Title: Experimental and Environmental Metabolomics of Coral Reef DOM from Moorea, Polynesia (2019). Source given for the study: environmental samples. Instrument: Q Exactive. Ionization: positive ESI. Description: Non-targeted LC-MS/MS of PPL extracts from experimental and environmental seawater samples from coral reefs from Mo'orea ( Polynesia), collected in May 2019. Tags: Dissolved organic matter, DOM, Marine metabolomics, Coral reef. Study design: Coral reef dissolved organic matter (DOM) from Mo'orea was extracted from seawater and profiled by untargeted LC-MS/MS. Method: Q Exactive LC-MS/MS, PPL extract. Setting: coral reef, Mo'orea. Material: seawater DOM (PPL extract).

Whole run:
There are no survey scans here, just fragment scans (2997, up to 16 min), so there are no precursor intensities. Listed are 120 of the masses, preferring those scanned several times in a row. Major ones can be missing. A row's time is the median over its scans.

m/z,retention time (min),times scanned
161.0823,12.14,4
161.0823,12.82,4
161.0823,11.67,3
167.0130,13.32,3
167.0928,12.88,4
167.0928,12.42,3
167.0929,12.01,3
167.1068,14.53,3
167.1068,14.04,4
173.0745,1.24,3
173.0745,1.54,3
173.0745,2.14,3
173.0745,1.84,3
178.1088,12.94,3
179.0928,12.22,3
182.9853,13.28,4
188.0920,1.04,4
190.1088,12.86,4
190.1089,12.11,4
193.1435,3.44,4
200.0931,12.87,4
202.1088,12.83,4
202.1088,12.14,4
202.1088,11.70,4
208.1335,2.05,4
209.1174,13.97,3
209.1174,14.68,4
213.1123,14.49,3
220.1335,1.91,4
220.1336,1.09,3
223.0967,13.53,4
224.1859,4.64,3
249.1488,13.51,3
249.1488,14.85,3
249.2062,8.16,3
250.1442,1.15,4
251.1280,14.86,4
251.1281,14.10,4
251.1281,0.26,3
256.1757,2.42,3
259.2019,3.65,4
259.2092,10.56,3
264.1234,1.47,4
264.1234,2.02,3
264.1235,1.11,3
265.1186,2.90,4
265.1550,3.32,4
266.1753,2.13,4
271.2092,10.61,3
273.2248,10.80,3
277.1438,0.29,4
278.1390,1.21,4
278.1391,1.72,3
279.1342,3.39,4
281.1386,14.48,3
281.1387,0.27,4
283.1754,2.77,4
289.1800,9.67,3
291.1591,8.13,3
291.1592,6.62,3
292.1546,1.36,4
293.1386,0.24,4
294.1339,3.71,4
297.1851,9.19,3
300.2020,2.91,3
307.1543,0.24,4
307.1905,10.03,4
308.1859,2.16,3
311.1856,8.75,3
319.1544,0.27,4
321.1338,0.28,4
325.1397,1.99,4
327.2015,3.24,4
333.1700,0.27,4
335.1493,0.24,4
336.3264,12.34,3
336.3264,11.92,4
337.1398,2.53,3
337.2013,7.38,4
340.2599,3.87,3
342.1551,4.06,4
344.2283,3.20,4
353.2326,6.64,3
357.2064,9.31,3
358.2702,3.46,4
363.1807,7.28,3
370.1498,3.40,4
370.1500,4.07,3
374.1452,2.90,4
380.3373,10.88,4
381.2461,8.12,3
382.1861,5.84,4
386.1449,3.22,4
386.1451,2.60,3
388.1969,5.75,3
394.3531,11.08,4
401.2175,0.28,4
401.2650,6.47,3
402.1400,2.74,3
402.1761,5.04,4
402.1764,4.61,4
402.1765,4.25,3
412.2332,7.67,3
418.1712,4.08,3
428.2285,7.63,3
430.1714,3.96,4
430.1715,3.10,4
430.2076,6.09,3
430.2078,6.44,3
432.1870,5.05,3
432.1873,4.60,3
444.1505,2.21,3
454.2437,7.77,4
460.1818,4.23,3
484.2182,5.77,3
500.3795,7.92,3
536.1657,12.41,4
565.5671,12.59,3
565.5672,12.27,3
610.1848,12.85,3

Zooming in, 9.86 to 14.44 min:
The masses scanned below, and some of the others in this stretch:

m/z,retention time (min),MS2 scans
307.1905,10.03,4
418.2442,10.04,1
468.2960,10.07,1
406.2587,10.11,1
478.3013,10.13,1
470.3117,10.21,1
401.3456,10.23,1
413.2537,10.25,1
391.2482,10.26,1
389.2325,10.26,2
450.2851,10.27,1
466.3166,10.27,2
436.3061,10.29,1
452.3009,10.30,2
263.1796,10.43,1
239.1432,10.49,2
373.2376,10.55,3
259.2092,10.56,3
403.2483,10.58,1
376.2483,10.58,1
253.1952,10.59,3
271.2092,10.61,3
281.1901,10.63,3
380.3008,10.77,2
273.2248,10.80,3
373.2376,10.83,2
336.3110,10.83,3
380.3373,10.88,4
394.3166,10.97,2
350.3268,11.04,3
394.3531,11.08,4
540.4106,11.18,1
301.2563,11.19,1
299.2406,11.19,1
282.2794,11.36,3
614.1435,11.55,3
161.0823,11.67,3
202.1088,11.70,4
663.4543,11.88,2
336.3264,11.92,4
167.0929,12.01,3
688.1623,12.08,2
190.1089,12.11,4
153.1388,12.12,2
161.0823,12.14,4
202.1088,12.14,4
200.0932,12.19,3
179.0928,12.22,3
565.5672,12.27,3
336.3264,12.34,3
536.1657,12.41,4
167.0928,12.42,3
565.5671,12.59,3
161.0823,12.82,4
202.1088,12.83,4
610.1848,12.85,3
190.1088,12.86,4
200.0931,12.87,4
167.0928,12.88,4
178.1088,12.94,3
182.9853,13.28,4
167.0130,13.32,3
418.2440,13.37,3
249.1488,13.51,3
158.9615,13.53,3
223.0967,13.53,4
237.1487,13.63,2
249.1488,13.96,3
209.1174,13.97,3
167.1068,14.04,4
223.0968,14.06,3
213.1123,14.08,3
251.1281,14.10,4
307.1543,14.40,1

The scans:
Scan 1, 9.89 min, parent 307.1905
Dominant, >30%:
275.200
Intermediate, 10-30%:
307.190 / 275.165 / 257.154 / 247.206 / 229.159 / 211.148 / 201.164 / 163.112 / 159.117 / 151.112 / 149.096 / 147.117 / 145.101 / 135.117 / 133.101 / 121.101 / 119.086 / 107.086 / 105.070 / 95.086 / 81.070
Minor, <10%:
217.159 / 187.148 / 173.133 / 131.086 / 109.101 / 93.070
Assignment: The ion is C18H27O4+. Estimated probability 1.00.
Peak assignments:
- 307.190 = C18H27O4+ precursor
- 275.165 = C17H23O3+ (CH4O lost)
- 257.154 = C17H21O2+
- 229.159 = C16H21O+ (C2H6O3 lost)
- 217.159 = C15H21O+ (C3H6O3 lost)
- 211.148 = C16H19+
- 201.164 = C15H21+ (C3H6O4 lost)
- 187.148 = C14H19+ (C4H8O4 lost)
- 173.133 = C13H17+ (C5H10O4 lost)
- 163.112 = C11H15O+ (C7H12O3 lost)
- 159.117 = C12H15+ (C6H12O4 lost)
- 151.112 = C10H15O+ (C8H12O3 lost)
- 149.096 = C10H13O+ (C8H14O3 lost)
- 147.117 = C11H15+ (C7H12O4 lost)
- 135.117 = C10H15+ (C8H12O4 lost)
- 131.086 = C10H11+ (C8H16O4 lost)
- 119.086 = C9H11+ (C9H16O4 lost)
- 109.101 = C8H13+ (C10H14O4 lost)
- 107.086 = C8H11+
- 105.070 = C8H9+
- 95.086 = C7H11+
- 93.070 = C7H9+
- 81.070 = C6H9+

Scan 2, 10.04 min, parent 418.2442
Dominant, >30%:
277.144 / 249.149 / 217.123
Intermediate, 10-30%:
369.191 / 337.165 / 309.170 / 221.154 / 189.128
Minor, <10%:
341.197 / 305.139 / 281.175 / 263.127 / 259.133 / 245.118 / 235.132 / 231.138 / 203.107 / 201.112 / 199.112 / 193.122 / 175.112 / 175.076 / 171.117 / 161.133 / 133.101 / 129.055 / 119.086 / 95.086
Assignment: Ion C20H36NO8+, likely [M+NH4]+ of C20H32O8; structure open.

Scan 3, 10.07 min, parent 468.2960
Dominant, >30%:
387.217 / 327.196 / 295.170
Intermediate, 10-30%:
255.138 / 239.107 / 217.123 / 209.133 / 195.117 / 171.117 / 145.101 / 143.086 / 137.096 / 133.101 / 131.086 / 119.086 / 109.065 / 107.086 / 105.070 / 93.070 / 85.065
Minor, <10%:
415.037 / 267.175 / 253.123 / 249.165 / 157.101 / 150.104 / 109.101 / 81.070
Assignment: Ion C25H42NO7+, likely [M+NH4]+ of C25H38O7; structure open. This scan alone may not settle the call. Estimated probability 0.81.
Peak assignments:
- 387.217 = C23H31O5+
- 255.138 = C17H19O2+
- 253.123 = C17H17O2+
- 249.165 = C19H21+
- 239.107 = C16H15O2+
- 217.123 = C14H17O2+
- 209.133 = C16H17+
- 195.117 = C15H15+
- 171.117 = C13H15+
- 157.101 = C12H13+
- 143.086 = C11H11+
- 137.096 = C9H13O+
- 131.086 = C10H11+
- 119.086 = C9H11+
- 109.101 = C8H13+
- 109.065 = C7H9O+
- 107.086 = C8H11+
- 105.070 = C8H9+
- 93.070 = C7H9+
- 85.065 = C5H9O+
- 81.070 = C6H9+

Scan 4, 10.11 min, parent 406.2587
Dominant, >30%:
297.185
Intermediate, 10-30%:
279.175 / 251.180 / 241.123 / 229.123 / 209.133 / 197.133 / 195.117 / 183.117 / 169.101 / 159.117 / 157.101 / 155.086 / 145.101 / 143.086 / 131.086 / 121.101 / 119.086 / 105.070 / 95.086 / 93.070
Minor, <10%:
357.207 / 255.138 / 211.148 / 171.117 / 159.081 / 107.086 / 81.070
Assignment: Ion C23H36NO5+, likely [M+NH4]+ of C23H32O5; structure open. Estimated probability 0.98.
Peak assignments:
- 357.207 = C22H29O4+
- 297.185 = C20H25O2+
- 279.175 = C20H23O+
- 229.123 = C15H17O2+ (C8H19NO3 lost)
- 211.148 = C16H19+ (C7H17NO5 lost)
- 209.133 = C16H17+
- 197.133 = C15H17+
- 195.117 = C15H15+
- 183.117 = C14H15+
- 171.117 = C13H15+
- 169.101 = C13H13+
- 159.117 = C12H15+
- 159.081 = C11H11O+
- 157.101 = C12H13+
- 155.086 = C12H11+
- 143.086 = C11H11+
- 131.086 = C10H11+
- 119.086 = C9H11+
- 107.086 = C8H11+
- 105.070 = C8H9+
- 95.086 = C7H11+
- 93.070 = C7H9+
- 81.070 = C6H9+

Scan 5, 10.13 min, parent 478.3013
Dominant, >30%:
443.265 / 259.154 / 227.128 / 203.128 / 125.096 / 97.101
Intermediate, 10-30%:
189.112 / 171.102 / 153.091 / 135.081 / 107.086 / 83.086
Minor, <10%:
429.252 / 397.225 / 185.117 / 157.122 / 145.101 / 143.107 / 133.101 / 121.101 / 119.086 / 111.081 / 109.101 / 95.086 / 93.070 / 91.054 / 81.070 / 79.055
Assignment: Ion formula probably C23H44NO9+.
Peak assignments:
- 443.265 = C23H39O8+ (H2O + NH3 lost)
- 259.154 = C13H23O5+
- 227.128 = C12H19O4+
- 203.128 = C10H19O4+
- 189.112 = C9H17O4+
- 185.117 = C10H17O3+
- 171.102 = C9H15O3+
- 157.122 = C9H17O2+
- 153.091 = C9H13O2+
- 135.081 = C9H11O+
- 125.096 = C8H13O+
- 111.081 = C7H11O+
- 109.101 = C8H13+
- 107.086 = C8H11+
- 97.101 = C7H13+
- 95.086 = C7H11+
- 93.070 = C7H9+
- 83.086 = C6H11+
- 81.070 = C6H9+
- 79.055 = C6H7+

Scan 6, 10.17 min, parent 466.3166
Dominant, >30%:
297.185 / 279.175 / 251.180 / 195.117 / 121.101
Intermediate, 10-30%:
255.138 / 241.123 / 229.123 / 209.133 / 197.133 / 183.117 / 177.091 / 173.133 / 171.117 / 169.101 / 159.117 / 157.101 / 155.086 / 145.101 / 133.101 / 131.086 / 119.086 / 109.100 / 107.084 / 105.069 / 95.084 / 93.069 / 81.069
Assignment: Ion C26H44NO6+, likely [M+NH4]+ of C26H40O6; structure open. Estimated probability 0.99.
Peak assignments:
- 255.138 = C17H19O2+
- 251.180 = C19H23+
- 241.123 = C16H17O2+
- 229.123 = C15H17O2+
- 209.133 = C16H17+
- 197.133 = C15H17+
- 195.117 = C15H15+
- 183.117 = C14H15+
- 177.091 = C11H13O2+
- 173.133 = C13H17+
- 171.117 = C13H15+
- 169.101 = C13H13+
- 159.117 = C12H15+
- 157.101 = C12H13+
- 155.086 = C12H11+
- 131.086 = C10H11+
- 119.086 = C9H11+

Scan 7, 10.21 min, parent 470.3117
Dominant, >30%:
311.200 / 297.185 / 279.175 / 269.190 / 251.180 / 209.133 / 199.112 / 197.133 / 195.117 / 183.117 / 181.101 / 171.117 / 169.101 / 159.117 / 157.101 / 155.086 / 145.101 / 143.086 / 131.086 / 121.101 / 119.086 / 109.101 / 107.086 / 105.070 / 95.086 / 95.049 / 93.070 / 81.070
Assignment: Ion formula probably C25H44NO7+. Estimated probability 0.56.
Peak assignments:
- 251.180 = C19H23+
- 209.133 = C16H17+
- 199.112 = C14H15O+
- 197.133 = C15H17+
- 195.117 = C15H15+
- 183.117 = C14H15+
- 181.101 = C14H13+
- 171.117 = C13H15+
- 169.101 = C13H13+
- 159.117 = C12H15+
- 157.101 = C12H13+
- 155.086 = C12H11+
- 143.086 = C11H11+
- 131.086 = C10H11+
- 119.086 = C9H11+
- 109.101 = C8H13+
- 107.086 = C8H11+
- 105.070 = C8H9+
- 95.086 = C7H11+
- 95.049 = C6H7O+
- 93.070 = C7H9+
- 81.070 = C6H9+

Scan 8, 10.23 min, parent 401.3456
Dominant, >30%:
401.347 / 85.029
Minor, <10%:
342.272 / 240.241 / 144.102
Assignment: Ion formula probably C23H46NO4+. What was isolated is the M+1 isotope of that ion. Estimated probability 0.77.

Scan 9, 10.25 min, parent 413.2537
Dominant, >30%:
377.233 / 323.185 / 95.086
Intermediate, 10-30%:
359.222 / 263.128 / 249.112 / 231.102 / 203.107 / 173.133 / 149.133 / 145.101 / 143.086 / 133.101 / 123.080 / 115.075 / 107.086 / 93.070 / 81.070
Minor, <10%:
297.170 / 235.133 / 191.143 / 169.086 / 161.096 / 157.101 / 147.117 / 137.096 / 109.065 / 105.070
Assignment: Ion C22H37O7+, likely [M+H]+ of C22H36O7; structure open. Estimated probability 0.87.
Peak assignments:
- 377.233 = C22H33O5+ (2 H2O lost)
- 359.222 = C22H31O4+ (3 H2O lost)
- 323.185 = C18H27O5+ (C4H10O2 lost)
- 297.170 = C16H25O5+ (C6H12O2 lost)
- 235.133 = C14H19O3+ (C8H18O4 lost)
- 203.107 = C13H15O2+
- 191.143 = C13H19O+
- 173.133 = C13H17+
- 169.086 = C9H13O3+
- 161.096 = C11H13O+
- 157.101 = C12H13+
- 149.133 = C11H17+
- 147.117 = C11H15+
- 143.086 = C11H11+
- 137.096 = C9H13O+
- 123.080 = C8H11O+
- 115.075 = C6H11O2+
- 109.065 = C7H9O+
- 107.086 = C8H11+
- 105.070 = C8H9+
- 95.086 = C7H11+
- 93.070 = C7H9+
- 81.070 = C6H9+

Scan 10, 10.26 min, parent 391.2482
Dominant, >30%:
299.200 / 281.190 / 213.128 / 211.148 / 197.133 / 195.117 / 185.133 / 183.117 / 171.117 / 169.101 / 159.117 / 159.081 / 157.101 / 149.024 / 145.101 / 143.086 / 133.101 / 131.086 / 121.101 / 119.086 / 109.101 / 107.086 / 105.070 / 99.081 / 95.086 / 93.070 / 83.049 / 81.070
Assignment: Ion C23H35O5+, likely [M+H]+ of C23H34O5; structure open. Estimated probability 0.86.
Peak assignments:
- 299.200 = C20H27O2+ (C3H8O3 lost)
- 281.190 = C20H25O+
- 213.128 = C15H17O+ (C8H18O4 lost)
- 211.148 = C16H19+ (C7H16O5 lost)
- 197.133 = C15H17+ (C8H18O5 lost)
- 195.117 = C15H15+
- 185.133 = C14H17+
- 183.117 = C14H15+
- 171.117 = C13H15+
- 169.101 = C13H13+
- 159.117 = C12H15+
- 159.081 = C11H11O+
- 157.101 = C12H13+
- 149.024 = C8H5O3+
- 143.086 = C11H11+
- 131.086 = C10H11+
- 119.086 = C9H11+
- 109.101 = C8H13+
- 107.086 = C8H11+
- 105.070 = C8H9+
- 99.081 = C6H11O+
- 95.086 = C7H11+
- 93.070 = C7H9+
- 83.049 = C5H7O+
- 81.070 = C6H9+

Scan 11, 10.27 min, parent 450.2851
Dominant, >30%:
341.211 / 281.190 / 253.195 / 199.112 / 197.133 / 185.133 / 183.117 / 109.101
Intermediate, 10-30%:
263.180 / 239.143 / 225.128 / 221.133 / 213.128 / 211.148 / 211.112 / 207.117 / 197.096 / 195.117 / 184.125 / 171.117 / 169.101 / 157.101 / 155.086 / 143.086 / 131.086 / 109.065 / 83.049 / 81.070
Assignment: Ion C25H40NO6+, likely [M+NH4]+ of C25H36O6; structure open. Estimated probability 0.99.
Peak assignments:
- 341.211 = C22H29O3+
- 253.195 = C19H25+ (C6H15NO6 lost)
- 239.143 = C17H19O+
- 225.128 = C16H17O+
- 221.133 = C17H17+
- 213.128 = C15H17O+
- 211.148 = C16H19+
- 211.112 = C15H15O+
- 207.117 = C16H15+
- 199.112 = C14H15O+
- 197.133 = C15H17+
- 197.096 = C14H13O+
- 195.117 = C15H15+
- 185.133 = C14H17+
- 184.125 = C14H16+•
- 183.117 = C14H15+
- 171.117 = C13H15+
- 169.101 = C13H13+
- 157.101 = C12H13+
- 155.086 = C12H11+
- 143.086 = C11H11+
- 131.086 = C10H11+
- 109.101 = C8H13+
- 109.065 = C7H9O+
- 83.049 = C5H7O+
- 81.070 = C6H9+

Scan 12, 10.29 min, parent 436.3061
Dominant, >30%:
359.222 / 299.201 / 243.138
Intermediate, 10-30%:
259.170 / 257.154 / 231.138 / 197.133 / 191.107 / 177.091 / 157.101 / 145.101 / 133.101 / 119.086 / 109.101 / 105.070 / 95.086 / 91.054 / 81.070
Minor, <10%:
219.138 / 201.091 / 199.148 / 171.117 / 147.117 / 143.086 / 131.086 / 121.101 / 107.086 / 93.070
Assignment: Ion C25H42NO5+, likely [M+NH4]+ of C25H38O5; structure open. Estimated probability 0.94.
Peak assignments:
- 359.222 = C22H31O4+
- 259.170 = C17H23O2+ (C8H19NO3 lost)
- 231.138 = C15H19O2+
- 219.138 = C14H19O2+
- 201.091 = C13H13O2+
- 199.148 = C15H19+
- 197.133 = C15H17+
- 191.107 = C12H15O2+
- 177.091 = C11H13O2+
- 171.117 = C13H15+
- 157.101 = C12H13+
- 147.117 = C11H15+
- 143.086 = C11H11+
- 131.086 = C10H11+
- 119.086 = C9H11+
- 109.101 = C8H13+
- 107.086 = C8H11+
- 105.070 = C8H9+
- 95.086 = C7H11+
- 93.070 = C7H9+
- 91.054 = C7H7+
- 81.070 = C6H9+

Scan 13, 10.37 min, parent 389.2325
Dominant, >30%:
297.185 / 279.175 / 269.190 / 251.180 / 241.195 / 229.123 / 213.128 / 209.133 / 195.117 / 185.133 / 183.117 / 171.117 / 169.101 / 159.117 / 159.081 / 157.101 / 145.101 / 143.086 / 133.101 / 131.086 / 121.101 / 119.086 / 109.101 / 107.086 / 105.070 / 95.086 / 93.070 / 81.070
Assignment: The ion is C23H33O5+. Estimated probability 0.99.
Peak assignments:
- 297.185 = C20H25O2+ (C3H8O3 lost)
- 279.175 = C20H23O+
- 269.190 = C19H25O+ (C4H8O4 lost)
- 251.180 = C19H23+ (C4H10O5 lost)
- 241.195 = C18H25+ (C5H8O5 lost)
- 229.123 = C15H17O2+ (C8H16O3 lost)
- 213.128 = C15H17O+ (C8H16O4 lost)
- 209.133 = C16H17+ (C7H16O5 lost)
- 195.117 = C15H15+ (C8H18O5 lost)
- 185.133 = C14H17+
- 183.117 = C14H15+
- 171.117 = C13H15+
- 169.101 = C13H13+
- 159.117 = C12H15+
- 159.081 = C11H11O+
- 157.101 = C12H13+
- 143.086 = C11H11+
- 131.086 = C10H11+
- 119.086 = C9H11+
- 109.101 = C8H13+
- 107.086 = C8H11+
- 105.070 = C8H9+
- 95.086 = C7H11+
- 93.070 = C7H9+
- 81.070 = C6H9+

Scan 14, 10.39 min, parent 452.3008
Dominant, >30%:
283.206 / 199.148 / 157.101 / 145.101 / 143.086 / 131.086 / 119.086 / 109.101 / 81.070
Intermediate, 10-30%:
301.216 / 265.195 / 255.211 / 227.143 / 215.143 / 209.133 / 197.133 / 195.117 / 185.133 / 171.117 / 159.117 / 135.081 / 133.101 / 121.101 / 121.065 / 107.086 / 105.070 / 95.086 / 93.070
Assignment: Ion C25H42NO6+, likely [M+NH4]+ of C25H38O6; structure open. Estimated probability 0.99.
Peak assignments:
- 301.216 = C20H29O2+ (C5H13NO4 lost)
- 255.211 = C19H27+ (C6H15NO6 lost)
- 227.143 = C16H19O+
- 215.143 = C15H19O+
- 209.133 = C16H17+
- 199.148 = C15H19+
- 197.133 = C15H17+
- 195.117 = C15H15+
- 185.133 = C14H17+
- 171.117 = C13H15+
- 159.117 = C12H15+
- 157.101 = C12H13+
- 143.086 = C11H11+
- 135.081 = C9H11O+
- 131.086 = C10H11+
- 121.065 = C8H9O+
- 119.086 = C9H11+
- 109.101 = C8H13+
- 107.086 = C8H11+
- 105.070 = C8H9+
- 95.086 = C7H11+
- 93.070 = C7H9+
- 81.070 = C6H9+

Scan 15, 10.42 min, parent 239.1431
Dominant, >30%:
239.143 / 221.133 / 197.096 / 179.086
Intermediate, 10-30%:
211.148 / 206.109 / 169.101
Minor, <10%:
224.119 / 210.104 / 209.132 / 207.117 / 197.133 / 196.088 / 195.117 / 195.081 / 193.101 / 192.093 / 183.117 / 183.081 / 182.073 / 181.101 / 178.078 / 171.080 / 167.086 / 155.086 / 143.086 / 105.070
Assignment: The ion is C17H19O+. Estimated probability 1.00.
Peak assignments:
- 239.143 = C17H19O+ precursor
- 221.133 = C17H17+ (H2O lost)
- 211.148 = C16H19+ (CO lost)
- 207.117 = C16H15+ (CH4O lost)
- 206.109 = C16H14+•
- 197.096 = C14H13O+ (C3H6 lost)
- 193.101 = C15H13+ (C2H6O lost)
- 179.086 = C14H11+ (C3H8O lost)
- 169.101 = C13H13+ (C4H6O lost)
- 155.086 = C12H11+ (C5H8O lost)

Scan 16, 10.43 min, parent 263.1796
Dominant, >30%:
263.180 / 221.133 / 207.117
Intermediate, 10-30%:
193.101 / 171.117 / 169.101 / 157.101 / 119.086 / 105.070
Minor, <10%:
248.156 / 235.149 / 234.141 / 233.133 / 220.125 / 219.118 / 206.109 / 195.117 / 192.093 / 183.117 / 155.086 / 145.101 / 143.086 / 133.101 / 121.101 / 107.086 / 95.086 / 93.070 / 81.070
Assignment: Ion formula probably C20H23+. Estimated probability 0.80.
Peak assignments:
- 263.180 = C20H23+ precursor
- 248.156 = C19H20+•
- 235.149 = C18H19+ (C2H4 lost)
- 234.141 = C18H18+•
- 233.133 = C18H17+ (C2H6 lost)
- 221.133 = C17H17+ (C3H6 lost)
- 220.125 = C17H16+•
- 219.118 = C17H15+ (C3H8 lost)
- 207.117 = C16H15+ (C4H8 lost)
- 206.109 = C16H14+•
- 195.117 = C15H15+ (C5H8 lost)
- 193.101 = C15H13+ (C5H10 lost)
- 192.093 = C15H12+•
- 183.117 = C14H15+ (C6H8 lost)
- 171.117 = C13H15+ (C7H8 lost)
- 169.101 = C13H13+ (C7H10 lost)
- 157.101 = C12H13+ (C8H10 lost)
- 155.086 = C12H11+ (C8H12 lost)
- 143.086 = C11H11+ (C9H12 lost)
- 119.086 = C9H11+ (C11H12 lost)
- 107.086 = C8H11+ (C12H12 lost)
- 105.070 = C8H9+ (C12H14 lost)
- 95.086 = C7H11+ (C13H12 lost)
- 93.070 = C7H9+ (C13H14 lost)
- 81.070 = C6H9+ (C14H14 lost)

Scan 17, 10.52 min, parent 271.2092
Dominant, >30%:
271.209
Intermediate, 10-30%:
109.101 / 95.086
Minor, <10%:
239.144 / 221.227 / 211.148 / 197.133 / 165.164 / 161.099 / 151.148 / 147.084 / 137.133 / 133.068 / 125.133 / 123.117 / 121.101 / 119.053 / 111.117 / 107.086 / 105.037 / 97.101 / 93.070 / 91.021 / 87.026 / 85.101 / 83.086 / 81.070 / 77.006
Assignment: Ion C16H31OS+, likely [M+H]+ of C16H30OS; structure open. Estimated probability 0.88.
Peak assignments:
- 271.209 = C16H31OS+ precursor
- 221.227 = C16H29+ (H2OS lost)
- 165.164 = C12H21+ (C4H10OS lost)
- 161.099 = C8H17OS+ (C8H14 lost)
- 151.148 = C11H19+ (C5H12OS lost)
- 147.084 = C7H15OS+ (C9H16 lost)
- 137.133 = C10H17+ (C6H14OS lost)
- 133.068 = C6H13OS+ (C10H18 lost)
- 125.133 = C9H17+ (C7H14OS lost)
- 123.117 = C9H15+ (C7H16OS lost)
- 119.053 = C5H11OS+ (C11H20 lost)
- 111.117 = C8H15+ (C8H16OS lost)
- 109.101 = C8H13+ (C8H18OS lost)
- 107.086 = C8H11+
- 105.037 = C4H9OS+ (C12H22 lost)
- 97.101 = C7H13+ (C9H18OS lost)
- 95.086 = C7H11+ (C9H20OS lost)
- 93.070 = C7H9+
- 91.021 = C3H7OS+ (C13H24 lost)
- 87.026 = C4H7S+ (C12H24O lost)
- 85.101 = C6H13+ (C10H18OS lost)
- 83.086 = C6H11+ (C10H20OS lost)
- 81.070 = C6H9+ (C10H22OS lost)
- 77.006 = C2H5OS+ (C14H26 lost)

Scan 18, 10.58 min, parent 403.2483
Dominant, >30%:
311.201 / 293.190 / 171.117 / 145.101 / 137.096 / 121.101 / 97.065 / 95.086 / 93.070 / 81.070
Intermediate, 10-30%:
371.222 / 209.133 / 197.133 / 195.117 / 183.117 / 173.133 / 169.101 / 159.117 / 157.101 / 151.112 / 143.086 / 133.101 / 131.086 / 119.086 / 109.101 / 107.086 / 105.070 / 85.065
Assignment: Ion C24H35O5+, likely [M+H]+ of C24H34O5; structure open. Estimated probability 0.79.
Peak assignments:
- 371.222 = C23H31O4+ (CH4O lost)
- 311.201 = C21H27O2+ (C3H8O3 lost)
- 293.190 = C21H25O+
- 209.133 = C16H17+ (C8H18O5 lost)
- 197.133 = C15H17+
- 195.117 = C15H15+
- 183.117 = C14H15+
- 173.133 = C13H17+
- 171.117 = C13H15+
- 169.101 = C13H13+
- 159.117 = C12H15+
- 157.101 = C12H13+
- 151.112 = C10H15O+
- 143.086 = C11H11+
- 137.096 = C9H13O+
- 131.086 = C10H11+
- 119.086 = C9H11+
- 109.101 = C8H13+
- 107.086 = C8H11+
- 105.070 = C8H9+
- 97.065 = C6H9O+
- 95.086 = C7H11+
- 93.070 = C7H9+
- 85.065 = C5H9O+
- 81.070 = C6H9+

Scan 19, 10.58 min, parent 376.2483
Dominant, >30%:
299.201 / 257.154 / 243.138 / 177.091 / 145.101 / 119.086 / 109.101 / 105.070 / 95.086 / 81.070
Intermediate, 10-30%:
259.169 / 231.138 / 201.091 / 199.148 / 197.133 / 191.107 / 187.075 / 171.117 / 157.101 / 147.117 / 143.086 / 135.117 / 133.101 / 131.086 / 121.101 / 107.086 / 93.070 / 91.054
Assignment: Ion C22H34NO4+, likely [M+NH4]+ of C22H30O4; structure open. Estimated probability 0.98.
Peak assignments:
- 299.201 = C20H27O2+ (C2H7NO2 lost)
- 259.169 = C17H23O2+ (C5H11NO2 lost)
- 257.154 = C17H21O2+ (C5H13NO2 lost)
- 243.138 = C16H19O2+ (C6H15NO2 lost)
- 231.138 = C15H19O2+ (C7H15NO2 lost)
- 201.091 = C13H13O2+ (C9H21NO2 lost)
- 199.148 = C15H19+ (C7H15NO4 lost)
- 197.133 = C15H17+ (C7H17NO4 lost)
- 191.107 = C12H15O2+ (C10H19NO2 lost)
- 187.075 = C12H11O2+ (C10H23NO2 lost)
- 177.091 = C11H13O2+ (C11H21NO2 lost)
- 171.117 = C13H15+
- 157.101 = C12H13+
- 147.117 = C11H15+
- 143.086 = C11H11+
- 135.117 = C10H15+
- 131.086 = C10H11+
- 119.086 = C9H11+
- 109.101 = C8H13+
- 107.086 = C8H11+
- 105.070 = C8H9+
- 95.086 = C7H11+
- 93.070 = C7H9+
- 91.054 = C7H7+
- 81.070 = C6H9+

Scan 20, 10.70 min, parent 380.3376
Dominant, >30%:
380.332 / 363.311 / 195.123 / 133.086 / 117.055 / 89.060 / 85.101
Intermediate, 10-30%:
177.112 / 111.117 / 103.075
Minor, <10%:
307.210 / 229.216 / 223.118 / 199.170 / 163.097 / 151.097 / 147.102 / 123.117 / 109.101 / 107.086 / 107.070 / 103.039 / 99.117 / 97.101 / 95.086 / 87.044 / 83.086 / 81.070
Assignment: Neutral losses: NH3 to 363.311. Low-mass fragments fit 163.097 C7H15O4+, 151.097 C6H15O4+, 117.055 C5H9O3+, 111.117 C8H15+, 107.070 C4H11O3+, 103.075 C5H11O2+, 103.039 C4H7O3+, 89.060 C4H9O2+, 87.044 C4H7O2+, 85.101 C6H13+, 83.086 C6H11+.

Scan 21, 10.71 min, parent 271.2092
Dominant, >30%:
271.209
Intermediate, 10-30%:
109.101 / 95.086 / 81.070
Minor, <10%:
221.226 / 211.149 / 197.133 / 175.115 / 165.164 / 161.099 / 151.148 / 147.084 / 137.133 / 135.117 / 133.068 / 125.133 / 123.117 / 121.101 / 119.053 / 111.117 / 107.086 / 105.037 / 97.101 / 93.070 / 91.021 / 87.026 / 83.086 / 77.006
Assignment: Ion C16H31OS+, likely [M+H]+ of C16H30OS; structure open. Estimated probability 0.88.
Peak assignments:
- 271.209 = C16H31OS+ precursor
- 221.226 = C16H29+ (H2OS lost)
- 175.115 = C9H19OS+ (C7H12 lost)
- 165.164 = C12H21+ (C4H10OS lost)
- 161.099 = C8H17OS+ (C8H14 lost)
- 151.148 = C11H19+ (C5H12OS lost)
- 147.084 = C7H15OS+ (C9H16 lost)
- 137.133 = C10H17+ (C6H14OS lost)
- 135.117 = C10H15+
- 133.068 = C6H13OS+ (C10H18 lost)
- 125.133 = C9H17+ (C7H14OS lost)
- 123.117 = C9H15+ (C7H16OS lost)
- 119.053 = C5H11OS+ (C11H20 lost)
- 111.117 = C8H15+ (C8H16OS lost)
- 109.101 = C8H13+ (C8H18OS lost)
- 107.086 = C8H11+
- 105.037 = C4H9OS+ (C12H22 lost)
- 97.101 = C7H13+ (C9H18OS lost)
- 95.086 = C7H11+ (C9H20OS lost)
- 93.070 = C7H9+
- 91.021 = C3H7OS+ (C13H24 lost)
- 87.026 = C4H7S+ (C12H24O lost)
- 83.086 = C6H11+ (C10H20OS lost)
- 81.070 = C6H9+ (C10H22OS lost)
- 77.006 = C2H5OS+ (C14H26 lost)

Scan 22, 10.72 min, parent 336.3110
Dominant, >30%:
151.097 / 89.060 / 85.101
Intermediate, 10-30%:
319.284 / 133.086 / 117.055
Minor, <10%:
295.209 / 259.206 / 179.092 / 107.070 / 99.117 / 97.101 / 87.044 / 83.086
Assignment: Likely Triethylene Glycol Monododecyl Ether, CCCCCCCCCCCCOCCOCCOCCO or a close isomer (C18H38O4, [M+NH4]+). Estimated probability 0.72. Likely class: Organooxygen compounds.
Peak assignments:
- 319.284 = C18H39O4+ (NH3 lost)
- 151.097 = C6H15O4+ (C12H27N lost)
- 117.055 = C5H9O3+
- 107.070 = C4H11O3+
- 85.101 = C6H13+

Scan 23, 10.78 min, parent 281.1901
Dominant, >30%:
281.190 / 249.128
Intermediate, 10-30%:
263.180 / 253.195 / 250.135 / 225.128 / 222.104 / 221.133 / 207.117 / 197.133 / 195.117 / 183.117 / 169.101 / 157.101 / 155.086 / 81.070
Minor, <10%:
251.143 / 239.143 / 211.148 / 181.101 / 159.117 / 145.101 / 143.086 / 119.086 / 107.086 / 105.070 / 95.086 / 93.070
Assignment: The ion is C20H25O+. Estimated probability 1.00.
Peak assignments:
- 281.190 = C20H25O+ precursor
- 263.180 = C20H23+ (H2O lost)
- 253.195 = C19H25+ (CO lost)
- 251.143 = C18H19O+ (C2H6 lost)
- 239.143 = C17H19O+ (C3H6 lost)
- 225.128 = C16H17O+ (C4H8 lost)
- 221.133 = C17H17+ (C3H8O lost)
- 211.148 = C16H19+ (C4H6O lost)
- 207.117 = C16H15+ (C4H10O lost)
- 197.133 = C15H17+ (C5H8O lost)
- 195.117 = C15H15+ (C5H10O lost)
- 183.117 = C14H15+ (C6H10O lost)
- 181.101 = C14H13+ (C6H12O lost)
- 169.101 = C13H13+ (C7H12O lost)
- 159.117 = C12H15+ (C8H10O lost)
- 157.101 = C12H13+ (C8H12O lost)
- 155.086 = C12H11+ (C8H14O lost)
- 143.086 = C11H11+ (C9H14O lost)
- 119.086 = C9H11+ (C11H14O lost)
- 107.086 = C8H11+ (C12H14O lost)
- 105.070 = C8H9+ (C12H16O lost)
- 95.086 = C7H11+ (C13H14O lost)
- 93.070 = C7H9+ (C13H16O lost)
- 81.070 = C6H9+

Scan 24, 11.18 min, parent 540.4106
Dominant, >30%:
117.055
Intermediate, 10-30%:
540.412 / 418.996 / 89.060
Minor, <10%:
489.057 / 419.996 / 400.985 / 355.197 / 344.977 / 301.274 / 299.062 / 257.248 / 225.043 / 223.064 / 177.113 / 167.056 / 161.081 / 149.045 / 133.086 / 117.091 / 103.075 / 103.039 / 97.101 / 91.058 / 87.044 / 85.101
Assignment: [M+NH4]+ of C27H54O9; a weak lead is CCCCCCCCCCCCOCCOCCOCCOCCOCCOCCOCC(=O)OC or something close to it. Estimated probability 0.51.
Peak assignments:
- 540.412 = C27H58NO9+ precursor
- 257.248 = C16H33O2+
- 167.056 = C5H11O6+
- 161.081 = C7H13O4+
- 117.055 = C5H9O3+
- 89.060 = C4H9O2+
- 85.101 = C6H13+
Structure candidates for C27H54O9 [M+NH4]+, most likely first:
- 0.37 CCCCCCCCCCCCOCCOCCOCCOCCOCCOCCOCC(=O)OC
- 0.63 other

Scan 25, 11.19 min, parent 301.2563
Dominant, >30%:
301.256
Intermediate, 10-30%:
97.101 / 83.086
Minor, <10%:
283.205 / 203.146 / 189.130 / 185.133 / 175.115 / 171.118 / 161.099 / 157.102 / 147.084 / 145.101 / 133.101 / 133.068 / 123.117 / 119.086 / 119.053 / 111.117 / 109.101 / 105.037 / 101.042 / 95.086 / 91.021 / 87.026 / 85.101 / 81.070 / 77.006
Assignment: Ion C18H37OS+, likely [M+H]+ of C18H36OS; structure open. Estimated probability 0.74.
Peak assignments:
- 301.256 = C18H37OS+ precursor
- 203.146 = C11H23OS+ (C7H14 lost)
- 189.130 = C10H21OS+ (C8H16 lost)
- 175.115 = C9H19OS+ (C9H18 lost)
- 161.099 = C8H17OS+ (C10H20 lost)
- 147.084 = C7H15OS+ (C11H22 lost)
- 133.068 = C6H13OS+ (C12H24 lost)
- 123.117 = C9H15+
- 119.053 = C5H11OS+ (C13H26 lost)
- 111.117 = C8H15+ (C10H22OS lost)
- 109.101 = C8H13+
- 105.037 = C4H9OS+ (C14H28 lost)
- 101.042 = C5H9S+
- 97.101 = C7H13+
- 95.086 = C7H11+
- 91.021 = C3H7OS+
- 87.026 = C4H7S+
- 85.101 = C6H13+
- 83.086 = C6H11+
- 81.070 = C6H9+
- 77.006 = C2H5OS+

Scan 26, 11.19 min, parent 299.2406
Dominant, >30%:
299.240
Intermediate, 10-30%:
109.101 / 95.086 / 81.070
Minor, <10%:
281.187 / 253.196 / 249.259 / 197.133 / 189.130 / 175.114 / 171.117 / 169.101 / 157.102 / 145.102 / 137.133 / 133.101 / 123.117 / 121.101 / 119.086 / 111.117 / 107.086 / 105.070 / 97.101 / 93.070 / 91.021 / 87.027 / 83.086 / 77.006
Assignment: Ion C18H35OS+, likely [M+H]+ of C18H34OS; structure open. This scan alone may not settle the call. Estimated probability 0.85.
Peak assignments:
- 299.240 = C18H35OS+ precursor
- 189.130 = C10H21OS+ (C8H14 lost)
- 137.133 = C10H17+ (C8H18OS lost)
- 123.117 = C9H15+ (C9H20OS lost)
- 119.086 = C9H11+
- 111.117 = C8H15+ (C10H20OS lost)
- 109.101 = C8H13+ (C10H22OS lost)
- 107.086 = C8H11+
- 105.070 = C8H9+
- 97.101 = C7H13+
- 95.086 = C7H11+
- 93.070 = C7H9+
- 91.021 = C3H7OS+
- 87.027 = C4H7S+
- 83.086 = C6H11+
- 81.070 = C6H9+
- 77.006 = C2H5OS+

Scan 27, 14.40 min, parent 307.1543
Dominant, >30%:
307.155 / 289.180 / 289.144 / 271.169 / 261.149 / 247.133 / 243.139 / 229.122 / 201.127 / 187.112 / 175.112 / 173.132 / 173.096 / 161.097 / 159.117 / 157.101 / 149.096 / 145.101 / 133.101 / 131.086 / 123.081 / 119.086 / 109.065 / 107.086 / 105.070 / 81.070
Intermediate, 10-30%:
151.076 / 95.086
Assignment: Ion C17H23O5+, likely [M+H]+ of C17H22O5; structure open. Estimated probability 0.77.
Peak assignments:
- 307.155 = C17H23O5+ precursor
- 289.144 = C17H21O4+ (H2O lost)
- 261.149 = C16H21O3+ (CH2O2 lost)
- 247.133 = C15H19O3+ (C2H4O2 lost)
- 243.139 = C16H19O2+ (CH2O2 + H2O lost)
- 229.122 = C15H17O2+ (C2H6O3 lost)
- 201.127 = C14H17O+ (C3H6O4 lost)
- 187.112 = C13H15O+ (C4H8O4 lost)
- 175.112 = C12H15O+ (C5H8O4 lost)
- 173.132 = C13H17+ (C4H6O5 lost)
- 173.096 = C12H13O+ (C5H10O4 lost)
- 161.097 = C11H13O+ (C6H10O4 lost)
- 159.117 = C12H15+ (C5H8O5 lost)
- 157.101 = C12H13+ (C5H10O5 lost)
- 151.076 = C9H11O2+ (C8H12O3 lost)
- 149.096 = C10H13O+ (C7H10O4 lost)
- 131.086 = C10H11+ (C7H12O5 lost)
- 123.081 = C8H11O+ (C9H12O4 lost)
- 119.086 = C9H11+ (C8H12O5 lost)
- 109.065 = C7H9O+ (C10H14O4 lost)
- 107.086 = C8H11+
- 105.070 = C8H9+
- 95.086 = C7H11+
- 81.070 = C6H9+

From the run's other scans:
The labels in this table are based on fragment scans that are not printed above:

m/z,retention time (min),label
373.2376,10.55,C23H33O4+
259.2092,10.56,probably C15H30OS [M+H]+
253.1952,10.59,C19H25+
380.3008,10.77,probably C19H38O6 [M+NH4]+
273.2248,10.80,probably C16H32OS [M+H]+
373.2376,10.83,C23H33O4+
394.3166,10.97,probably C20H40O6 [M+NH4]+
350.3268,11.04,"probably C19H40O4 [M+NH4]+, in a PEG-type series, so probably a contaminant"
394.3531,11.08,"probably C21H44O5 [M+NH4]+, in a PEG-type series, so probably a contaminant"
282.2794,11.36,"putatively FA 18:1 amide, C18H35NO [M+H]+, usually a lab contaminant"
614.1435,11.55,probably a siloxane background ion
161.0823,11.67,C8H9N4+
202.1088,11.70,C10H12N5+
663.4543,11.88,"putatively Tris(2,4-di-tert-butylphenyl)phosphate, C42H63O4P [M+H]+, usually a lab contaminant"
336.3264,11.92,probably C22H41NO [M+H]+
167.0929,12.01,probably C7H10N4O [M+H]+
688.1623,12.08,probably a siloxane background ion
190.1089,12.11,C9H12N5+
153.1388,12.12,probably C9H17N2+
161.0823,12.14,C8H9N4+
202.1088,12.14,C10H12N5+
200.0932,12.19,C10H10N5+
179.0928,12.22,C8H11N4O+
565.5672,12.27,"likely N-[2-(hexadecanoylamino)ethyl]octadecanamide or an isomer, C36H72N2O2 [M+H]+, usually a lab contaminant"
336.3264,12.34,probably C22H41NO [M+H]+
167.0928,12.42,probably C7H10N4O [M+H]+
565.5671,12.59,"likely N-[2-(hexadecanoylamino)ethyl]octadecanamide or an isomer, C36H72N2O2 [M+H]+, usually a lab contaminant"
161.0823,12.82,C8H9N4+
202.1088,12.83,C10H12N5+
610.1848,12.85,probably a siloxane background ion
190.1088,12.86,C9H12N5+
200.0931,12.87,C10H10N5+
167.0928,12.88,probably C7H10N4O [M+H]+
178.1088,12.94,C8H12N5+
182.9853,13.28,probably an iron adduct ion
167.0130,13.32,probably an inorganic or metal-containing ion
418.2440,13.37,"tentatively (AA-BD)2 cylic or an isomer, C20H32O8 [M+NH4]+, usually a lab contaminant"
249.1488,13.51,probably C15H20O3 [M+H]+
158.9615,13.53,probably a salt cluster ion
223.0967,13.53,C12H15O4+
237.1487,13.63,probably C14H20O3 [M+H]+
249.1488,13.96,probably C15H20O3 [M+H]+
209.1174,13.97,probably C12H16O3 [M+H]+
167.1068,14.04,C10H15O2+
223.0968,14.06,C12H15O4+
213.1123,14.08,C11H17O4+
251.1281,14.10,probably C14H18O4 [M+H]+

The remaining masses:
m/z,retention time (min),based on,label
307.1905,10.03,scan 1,C18H27O4+
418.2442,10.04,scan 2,probably C20H32O8 [M+NH4]+
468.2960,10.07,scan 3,probably C25H38O7 [M+NH4]+
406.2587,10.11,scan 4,probably C23H32O5 [M+NH4]+
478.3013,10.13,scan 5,tentatively C23H44NO9+
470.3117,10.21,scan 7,tentatively C25H44NO7+
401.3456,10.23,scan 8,perhaps an isotope peak of C23H46NO4+
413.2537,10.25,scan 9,probably C22H36O7 [M+H]+
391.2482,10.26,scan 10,probably C23H34O5 [M+H]+
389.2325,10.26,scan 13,C23H33O5+
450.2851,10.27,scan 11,probably C25H36O6 [M+NH4]+
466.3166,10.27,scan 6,probably C26H40O6 [M+NH4]+
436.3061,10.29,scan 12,probably C25H38O5 [M+NH4]+
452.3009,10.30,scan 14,probably C25H38O6 [M+NH4]+
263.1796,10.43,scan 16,tentatively C20H23+
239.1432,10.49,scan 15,C17H19O+
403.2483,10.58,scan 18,probably C24H34O5 [M+H]+
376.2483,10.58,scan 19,probably C22H30O4 [M+NH4]+
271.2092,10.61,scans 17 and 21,probably C16H30OS [M+H]+
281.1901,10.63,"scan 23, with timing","C20H25O+, though it may just be [M+Na]+ of the molecule that gives 259.2092 (C15H30OS)"
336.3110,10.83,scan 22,"likely Triethylene Glycol Monododecyl Ether or an isomer, C18H38O4 [M+NH4]+, usually a lab contaminant"
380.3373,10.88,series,"likely a PEG-type polymer or detergent, in a series with steps of C2H4O"
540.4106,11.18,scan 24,"tentatively CCCCCCCCCCCCOCCOCCOCCOCCOCCOCCOCC(=O)OC or an isomer, C27H54O9 [M+NH4]+, usually a lab contaminant"
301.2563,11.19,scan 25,probably C18H36OS [M+H]+
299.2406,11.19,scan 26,probably C18H34OS [M+H]+
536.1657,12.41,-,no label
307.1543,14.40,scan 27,probably C17H22O5 [M+H]+